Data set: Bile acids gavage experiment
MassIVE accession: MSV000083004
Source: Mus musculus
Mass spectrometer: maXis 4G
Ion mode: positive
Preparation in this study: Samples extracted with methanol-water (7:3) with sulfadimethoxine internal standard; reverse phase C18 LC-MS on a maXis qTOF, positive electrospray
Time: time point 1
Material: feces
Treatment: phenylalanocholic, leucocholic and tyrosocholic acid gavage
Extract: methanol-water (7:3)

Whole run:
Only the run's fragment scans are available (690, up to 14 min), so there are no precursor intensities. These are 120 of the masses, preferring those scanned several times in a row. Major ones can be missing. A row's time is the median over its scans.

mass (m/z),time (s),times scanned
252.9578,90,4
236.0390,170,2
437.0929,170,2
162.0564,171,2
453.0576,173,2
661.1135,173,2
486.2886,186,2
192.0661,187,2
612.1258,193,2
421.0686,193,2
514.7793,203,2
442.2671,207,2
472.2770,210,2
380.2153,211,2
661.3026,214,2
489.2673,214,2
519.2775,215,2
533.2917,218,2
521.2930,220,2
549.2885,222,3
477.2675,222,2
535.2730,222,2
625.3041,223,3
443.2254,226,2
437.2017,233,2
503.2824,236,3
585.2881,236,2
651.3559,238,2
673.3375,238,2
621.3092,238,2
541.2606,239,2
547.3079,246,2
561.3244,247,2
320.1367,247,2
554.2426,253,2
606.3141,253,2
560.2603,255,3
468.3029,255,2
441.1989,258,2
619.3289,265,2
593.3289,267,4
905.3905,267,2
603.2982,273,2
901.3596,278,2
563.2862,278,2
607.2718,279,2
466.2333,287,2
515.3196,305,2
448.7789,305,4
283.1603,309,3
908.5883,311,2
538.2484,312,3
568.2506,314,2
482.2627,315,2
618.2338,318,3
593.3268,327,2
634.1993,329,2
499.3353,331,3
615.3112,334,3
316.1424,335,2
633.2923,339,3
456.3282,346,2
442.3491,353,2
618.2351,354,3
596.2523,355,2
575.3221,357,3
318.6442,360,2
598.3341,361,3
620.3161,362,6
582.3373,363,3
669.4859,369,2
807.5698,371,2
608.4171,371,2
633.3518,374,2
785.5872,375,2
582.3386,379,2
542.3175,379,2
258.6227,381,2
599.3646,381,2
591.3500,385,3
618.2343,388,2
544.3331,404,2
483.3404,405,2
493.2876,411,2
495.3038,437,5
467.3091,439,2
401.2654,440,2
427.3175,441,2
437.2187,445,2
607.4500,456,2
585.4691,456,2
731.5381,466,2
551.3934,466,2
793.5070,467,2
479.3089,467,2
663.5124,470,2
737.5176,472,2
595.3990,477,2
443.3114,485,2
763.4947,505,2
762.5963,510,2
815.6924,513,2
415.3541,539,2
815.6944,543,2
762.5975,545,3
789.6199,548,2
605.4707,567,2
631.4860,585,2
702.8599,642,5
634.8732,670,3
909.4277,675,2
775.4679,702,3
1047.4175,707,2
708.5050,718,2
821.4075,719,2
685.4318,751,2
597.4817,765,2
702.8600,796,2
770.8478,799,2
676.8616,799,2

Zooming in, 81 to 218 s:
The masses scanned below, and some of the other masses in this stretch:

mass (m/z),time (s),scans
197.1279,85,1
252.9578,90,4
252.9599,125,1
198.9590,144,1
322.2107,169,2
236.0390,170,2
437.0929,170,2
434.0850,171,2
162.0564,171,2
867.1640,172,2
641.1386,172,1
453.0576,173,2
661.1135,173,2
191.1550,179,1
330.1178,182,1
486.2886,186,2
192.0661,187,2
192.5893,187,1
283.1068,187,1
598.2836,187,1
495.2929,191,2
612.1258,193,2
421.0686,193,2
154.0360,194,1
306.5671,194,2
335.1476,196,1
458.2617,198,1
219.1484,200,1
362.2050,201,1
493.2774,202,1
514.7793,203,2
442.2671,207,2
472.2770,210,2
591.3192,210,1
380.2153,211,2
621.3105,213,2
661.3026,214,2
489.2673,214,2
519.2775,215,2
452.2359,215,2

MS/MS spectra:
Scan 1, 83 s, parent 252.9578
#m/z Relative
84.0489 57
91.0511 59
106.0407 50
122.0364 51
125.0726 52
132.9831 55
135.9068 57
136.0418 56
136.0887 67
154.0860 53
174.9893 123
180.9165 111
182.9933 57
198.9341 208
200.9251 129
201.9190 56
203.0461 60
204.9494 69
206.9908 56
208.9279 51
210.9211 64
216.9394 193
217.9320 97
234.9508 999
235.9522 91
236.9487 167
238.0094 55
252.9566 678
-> Likely inorganic or metal-containing ion. A better scan would help confirm this.

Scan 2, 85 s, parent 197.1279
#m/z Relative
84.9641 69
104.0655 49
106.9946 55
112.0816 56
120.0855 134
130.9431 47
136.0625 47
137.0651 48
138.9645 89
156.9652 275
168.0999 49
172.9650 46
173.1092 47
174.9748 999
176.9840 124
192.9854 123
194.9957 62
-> Ion formula probably C10H17N2O2+. The call may need more than this one scan. Some main peaks are unassigned, so the spectrum may be mixed.

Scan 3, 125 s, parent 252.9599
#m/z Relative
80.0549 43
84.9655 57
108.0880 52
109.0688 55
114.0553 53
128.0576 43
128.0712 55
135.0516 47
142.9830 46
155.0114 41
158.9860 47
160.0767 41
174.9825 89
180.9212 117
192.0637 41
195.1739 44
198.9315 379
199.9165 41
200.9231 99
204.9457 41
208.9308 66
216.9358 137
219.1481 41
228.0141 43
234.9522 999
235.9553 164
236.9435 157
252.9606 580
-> Likely inorganic or metal-containing ion. A better scan would help confirm this.

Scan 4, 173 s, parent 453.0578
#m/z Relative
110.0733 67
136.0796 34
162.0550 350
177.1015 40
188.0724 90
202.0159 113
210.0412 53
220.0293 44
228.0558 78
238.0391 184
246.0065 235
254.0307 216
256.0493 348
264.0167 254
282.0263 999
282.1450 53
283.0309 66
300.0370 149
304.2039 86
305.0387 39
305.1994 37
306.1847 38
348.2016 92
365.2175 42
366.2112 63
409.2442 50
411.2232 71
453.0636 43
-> Tentative formulas, best first: C18H17N2O10S+ 0.13. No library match.

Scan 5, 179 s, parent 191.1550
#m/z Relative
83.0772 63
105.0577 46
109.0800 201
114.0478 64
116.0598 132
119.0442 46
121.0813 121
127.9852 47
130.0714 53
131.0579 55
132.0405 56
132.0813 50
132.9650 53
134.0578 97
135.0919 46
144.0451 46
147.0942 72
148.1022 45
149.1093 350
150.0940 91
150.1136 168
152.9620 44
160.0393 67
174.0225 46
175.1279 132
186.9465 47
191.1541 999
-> Losses from the precursor: C3H6 to 149.1093. By mass alone: 132.0813 C9H10N+. Formula: undetermined. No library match.

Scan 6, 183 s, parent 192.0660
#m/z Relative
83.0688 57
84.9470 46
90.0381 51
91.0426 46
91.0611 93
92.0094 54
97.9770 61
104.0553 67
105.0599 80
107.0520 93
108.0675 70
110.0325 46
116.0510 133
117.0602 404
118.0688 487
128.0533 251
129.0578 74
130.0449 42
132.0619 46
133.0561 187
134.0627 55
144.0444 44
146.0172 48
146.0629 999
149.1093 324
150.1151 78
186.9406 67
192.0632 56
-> Ion formula probably C10H10NO3+. A better scan would help confirm this. Some main peaks are unassigned, so the spectrum may be mixed.

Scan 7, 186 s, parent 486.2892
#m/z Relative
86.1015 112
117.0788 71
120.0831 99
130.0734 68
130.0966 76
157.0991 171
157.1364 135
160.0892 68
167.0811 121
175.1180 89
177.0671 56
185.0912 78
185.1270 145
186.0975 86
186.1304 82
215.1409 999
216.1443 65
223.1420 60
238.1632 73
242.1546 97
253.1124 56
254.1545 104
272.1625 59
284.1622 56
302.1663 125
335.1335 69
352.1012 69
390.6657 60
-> Likely formula C22H39N5O7 ([M+H]+, ion C22H40N5O7+). Class: Polypeptides. A better scan would help confirm this.
Assigned peaks:
- 130.0966 C5H12N3O+
- 167.0811 C8H11N2O2+
- 175.1180 C6H15N4O2+
- 177.0671 C9H9N2O2+
- 186.0975 C6H12N5O2+
- 215.1409 C10H19N2O3+
- 242.1546 C16H20NO+
- 254.1545 C17H20NO+
- 302.1663 C8H24N5O7+
Ranked candidates for C22H39N5O7 [M+H]+:
- CC(C)CC(N)C(=O)NC(C)C(=O)NC(CO)C(=O)N1CCCC1C(=O)NC(C(=O)O)C(C)C (in silico) (0.08)
- CC(C)CC(NC(=O)C(C)N)C(=O)NC(CO)C(=O)N1CCCC1C(=O)NC(C(=O)O)C(C)C (in silico) (0.03)
- not listed (0.89)

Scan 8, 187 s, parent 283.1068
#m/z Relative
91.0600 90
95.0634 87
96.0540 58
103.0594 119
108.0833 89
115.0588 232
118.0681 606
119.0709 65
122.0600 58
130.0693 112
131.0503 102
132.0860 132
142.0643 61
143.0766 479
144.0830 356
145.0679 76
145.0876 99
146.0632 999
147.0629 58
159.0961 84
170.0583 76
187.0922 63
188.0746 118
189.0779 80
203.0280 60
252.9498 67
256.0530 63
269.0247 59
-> Ion formula probably C16H15N2O3+. A better scan would help confirm this. Some main peaks are unassigned, so the spectrum may be mixed.

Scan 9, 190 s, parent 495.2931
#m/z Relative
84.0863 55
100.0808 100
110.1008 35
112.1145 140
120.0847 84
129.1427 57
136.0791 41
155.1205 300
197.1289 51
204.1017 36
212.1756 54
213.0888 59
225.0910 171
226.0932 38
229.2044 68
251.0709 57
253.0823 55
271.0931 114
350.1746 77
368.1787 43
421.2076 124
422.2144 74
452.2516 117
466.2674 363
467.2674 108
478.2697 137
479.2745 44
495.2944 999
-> Likely formula C28H38N4O4 ([M+H]+, ion C28H39N4O4+). A better scan would help confirm this.
Assigned peaks:
- 197.1289 C10H17N2O2+
- 204.1017 C12H14NO2+
- 212.1756 C11H22N3O+
- 213.0888 C9H13N2O4+
- 225.0910 C15H13O2+
- 251.0709 C16H11O3+
- 350.1746 C22H24NO3+
- 368.1787 C26H24O2+•
- 452.2516 C26H34N3O4+
- 466.2674 C27H36N3O4+
- 467.2674 C26H35N4O4+
- 478.2697 C28H36N3O4+
- 495.2944 precursor

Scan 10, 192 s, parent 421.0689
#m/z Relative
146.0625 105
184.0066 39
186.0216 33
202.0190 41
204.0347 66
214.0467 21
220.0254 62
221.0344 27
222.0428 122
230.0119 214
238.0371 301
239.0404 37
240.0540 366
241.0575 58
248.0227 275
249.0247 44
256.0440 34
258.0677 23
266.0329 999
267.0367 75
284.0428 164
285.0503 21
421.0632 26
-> Tentative formulas, best first: C18H17N2O8S+ 0.10. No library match.

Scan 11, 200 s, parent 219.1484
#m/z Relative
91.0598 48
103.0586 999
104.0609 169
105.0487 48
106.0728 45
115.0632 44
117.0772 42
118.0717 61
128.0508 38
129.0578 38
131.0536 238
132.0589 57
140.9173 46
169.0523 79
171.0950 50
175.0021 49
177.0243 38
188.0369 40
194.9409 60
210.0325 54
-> Ion formula probably C13H19N2O+. The call may need more than this one scan. Some main peaks are unassigned, so the spectrum may be mixed.

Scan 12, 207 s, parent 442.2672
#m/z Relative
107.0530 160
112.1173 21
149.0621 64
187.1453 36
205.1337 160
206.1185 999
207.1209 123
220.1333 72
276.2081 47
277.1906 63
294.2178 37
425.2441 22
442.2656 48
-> Likely formula C25H35N3O4 ([M+H]+, ion C25H36N3O4+). Class: Phenols.
Assigned peaks:
- 205.1337 C12H17N2O+
- 206.1185 C12H16NO2+
- 220.1333 C13H18NO2+
- 276.2081 C16H26N3O+
- 277.1906 C16H25N2O2+
- 442.2656 precursor
Ranked candidates for C25H35N3O4 [M+H]+:
- NCCCCN(CCCNC(=O)CCc1ccc(O)cc1)C(=O)CCc1ccc(O)cc1 (in silico) (0.11)
- O=C(CCc1ccc(O)cc1)NCCCCNCCCNC(=O)CCc1ccc(O)cc1 (in silico) (0.05)
- not listed (0.84)

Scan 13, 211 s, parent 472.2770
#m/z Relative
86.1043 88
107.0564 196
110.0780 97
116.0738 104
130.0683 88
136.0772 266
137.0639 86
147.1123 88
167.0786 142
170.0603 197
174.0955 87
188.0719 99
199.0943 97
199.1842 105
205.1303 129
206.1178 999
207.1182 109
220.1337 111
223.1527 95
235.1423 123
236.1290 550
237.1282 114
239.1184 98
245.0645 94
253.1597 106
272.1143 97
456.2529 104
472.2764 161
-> Likely formula C26H37N3O5 ([M+H]+, ion C26H38N3O5+). Class: Phenols. A better scan would help confirm this.
Assigned peaks:
- 147.1123 C6H15N2O2+
- 170.0603 C11H8NO+
- 188.0719 C11H10NO2+
- 206.1178 C12H16NO2+
- 207.1182 C16H15+
- 220.1337 C13H18NO2+
- 236.1290 C13H18NO3+
- 237.1282 C17H17O+
- 239.1184 C15H15N2O+
- 253.1597 C18H21O+
- 456.2529 C25H34N3O5+
- 472.2764 precursor
Ranked candidates for C26H37N3O5 [M+H]+:
- COc1cc(CCC(=O)NCCCN(CCCCN)C(=O)CCc2ccc(O)cc2)ccc1O (in silico) (0.10)
- COc1cc(CCC(=O)N(CCCCN)CCCNC(=O)CCc2ccc(O)cc2)ccc1O (in silico) (0.04)
- not listed (0.86)

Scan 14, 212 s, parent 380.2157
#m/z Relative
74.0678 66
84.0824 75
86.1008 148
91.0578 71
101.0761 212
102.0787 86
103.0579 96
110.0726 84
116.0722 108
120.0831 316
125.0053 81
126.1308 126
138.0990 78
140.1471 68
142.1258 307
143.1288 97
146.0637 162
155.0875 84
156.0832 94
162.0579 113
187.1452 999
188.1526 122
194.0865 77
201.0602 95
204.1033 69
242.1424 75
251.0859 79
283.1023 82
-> Likely formula C19H29N3O5 ([M+H]+, ion C19H30N3O5+). Some main peaks are unassigned, so the spectrum may be mixed.

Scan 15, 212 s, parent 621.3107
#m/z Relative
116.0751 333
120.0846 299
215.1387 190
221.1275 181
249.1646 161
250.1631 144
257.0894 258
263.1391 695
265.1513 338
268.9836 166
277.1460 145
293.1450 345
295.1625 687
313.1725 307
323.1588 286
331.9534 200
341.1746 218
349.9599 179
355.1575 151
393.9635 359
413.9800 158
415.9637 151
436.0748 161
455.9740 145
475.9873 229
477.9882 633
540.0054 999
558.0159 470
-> Ion formula probably C30H45N4O10+. This ion alone may not settle the call. Some main peaks are unassigned, so the spectrum may be mixed.

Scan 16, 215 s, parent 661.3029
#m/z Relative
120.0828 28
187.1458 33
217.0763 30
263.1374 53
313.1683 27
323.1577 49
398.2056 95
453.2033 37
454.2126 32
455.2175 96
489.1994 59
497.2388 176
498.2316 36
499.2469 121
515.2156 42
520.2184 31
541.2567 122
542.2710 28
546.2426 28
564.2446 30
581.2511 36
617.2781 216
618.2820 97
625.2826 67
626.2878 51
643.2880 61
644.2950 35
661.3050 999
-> Ion formula probably C30H46N4NaO11+.
Assigned peaks:
- 217.0763 C15H9N2+
- 499.2469 C27H35N2O7+
- 661.3050 precursor

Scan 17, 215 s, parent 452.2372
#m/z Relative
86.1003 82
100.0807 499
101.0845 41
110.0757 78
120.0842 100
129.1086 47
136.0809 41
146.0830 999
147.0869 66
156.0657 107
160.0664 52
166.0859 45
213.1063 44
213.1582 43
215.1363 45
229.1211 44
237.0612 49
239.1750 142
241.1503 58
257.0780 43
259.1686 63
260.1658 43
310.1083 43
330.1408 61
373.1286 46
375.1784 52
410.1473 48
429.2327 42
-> Likely formula C22H33N3O7 ([M+H]+, ion C22H34N3O7+). Class: Carboxylic acids and derivatives. A better scan would help confirm this.
Assigned peaks:
- 146.0830 C9H10N2+•
- 156.0657 C7H10NO3+
- 166.0859 C9H12NO2+
- 239.1750 C13H23N2O2+
- 257.0780 C10H13N2O6+
- 259.1686 C17H23O2+
- 260.1658 C16H22NO2+
- 375.1784 C21H27O6+

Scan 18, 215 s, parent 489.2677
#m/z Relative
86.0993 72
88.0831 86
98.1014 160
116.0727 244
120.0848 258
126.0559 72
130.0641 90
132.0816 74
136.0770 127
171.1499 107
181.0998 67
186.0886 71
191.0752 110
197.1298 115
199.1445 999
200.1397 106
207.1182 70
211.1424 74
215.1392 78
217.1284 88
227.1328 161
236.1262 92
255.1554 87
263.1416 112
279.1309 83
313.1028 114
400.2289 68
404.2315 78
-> Ion formula probably C25H37N4O6+. The call may need more than this one scan.
Assigned peaks:
- 126.0559 C6H8NO2+
- 130.0641 C9H8N+
- 132.0816 C9H10N+
- 136.0770 C8H10NO+
- 171.1499 C9H19N2O+
- 186.0886 C7H12N3O3+
- 197.1298 C10H17N2O2+
- 199.1445 C10H19N2O2+
- 200.1397 C9H18N3O2+
- 207.1182 C16H15+
- 215.1392 C10H19N2O3+
- 217.1284 C8H17N4O3+
- 255.1554 C9H23N2O6+
- 279.1309 C9H19N4O6+

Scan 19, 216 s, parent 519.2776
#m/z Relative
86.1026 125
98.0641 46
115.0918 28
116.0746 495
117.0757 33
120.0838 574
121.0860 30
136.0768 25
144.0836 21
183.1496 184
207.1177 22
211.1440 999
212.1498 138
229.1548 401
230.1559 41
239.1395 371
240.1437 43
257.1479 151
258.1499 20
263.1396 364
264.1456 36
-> Ion formula C26H39N4O7+; adduct and structure open. Class: Carboxylic acids and derivatives.
Assigned peaks:
- 183.1496 C10H19N2O+
- 211.1440 C11H19N2O2+
- 229.1548 C11H21N2O3+
- 239.1395 C12H19N2O3+
- 257.1479 C7H21N4O6+
- 263.1396 C14H19N2O3+

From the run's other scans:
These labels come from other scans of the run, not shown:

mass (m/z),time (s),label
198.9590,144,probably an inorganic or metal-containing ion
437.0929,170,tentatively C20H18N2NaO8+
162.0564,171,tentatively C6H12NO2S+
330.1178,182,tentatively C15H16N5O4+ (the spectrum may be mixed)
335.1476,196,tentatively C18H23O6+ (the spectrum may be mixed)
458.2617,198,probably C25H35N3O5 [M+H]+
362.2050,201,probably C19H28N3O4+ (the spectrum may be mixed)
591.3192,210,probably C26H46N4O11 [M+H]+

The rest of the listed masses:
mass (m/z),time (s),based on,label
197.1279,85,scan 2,tentatively C10H17N2O2+ (the spectrum may be mixed)
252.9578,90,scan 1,probably an inorganic or metal-containing ion
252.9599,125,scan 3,probably an inorganic or metal-containing ion
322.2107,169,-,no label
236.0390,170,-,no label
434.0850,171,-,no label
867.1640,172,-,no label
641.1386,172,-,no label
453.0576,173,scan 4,no label
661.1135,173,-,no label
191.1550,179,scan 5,no label
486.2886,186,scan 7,probably C22H39N5O7 [M+H]+
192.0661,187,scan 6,tentatively C10H10NO3+ (the spectrum may be mixed)
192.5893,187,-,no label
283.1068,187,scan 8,tentatively C16H15N2O3+ (the spectrum may be mixed)
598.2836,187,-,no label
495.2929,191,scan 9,probably C28H38N4O4 [M+H]+
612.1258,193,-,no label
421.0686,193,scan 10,no label
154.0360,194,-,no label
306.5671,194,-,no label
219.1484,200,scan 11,tentatively C13H19N2O+ (the spectrum may be mixed)
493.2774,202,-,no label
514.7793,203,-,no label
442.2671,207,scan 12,probably C25H35N3O4 [M+H]+
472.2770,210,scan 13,probably C26H37N3O5 [M+H]+
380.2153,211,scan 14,probably C19H29N3O5 [M+H]+ (the spectrum may be mixed)
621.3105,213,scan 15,tentatively C30H45N4O10+ (the spectrum may be mixed)
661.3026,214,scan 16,tentatively C30H46N4NaO11+
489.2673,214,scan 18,tentatively C25H37N4O6+
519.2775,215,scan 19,C26H39N4O7+
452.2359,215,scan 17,probably C22H33N3O7 [M+H]+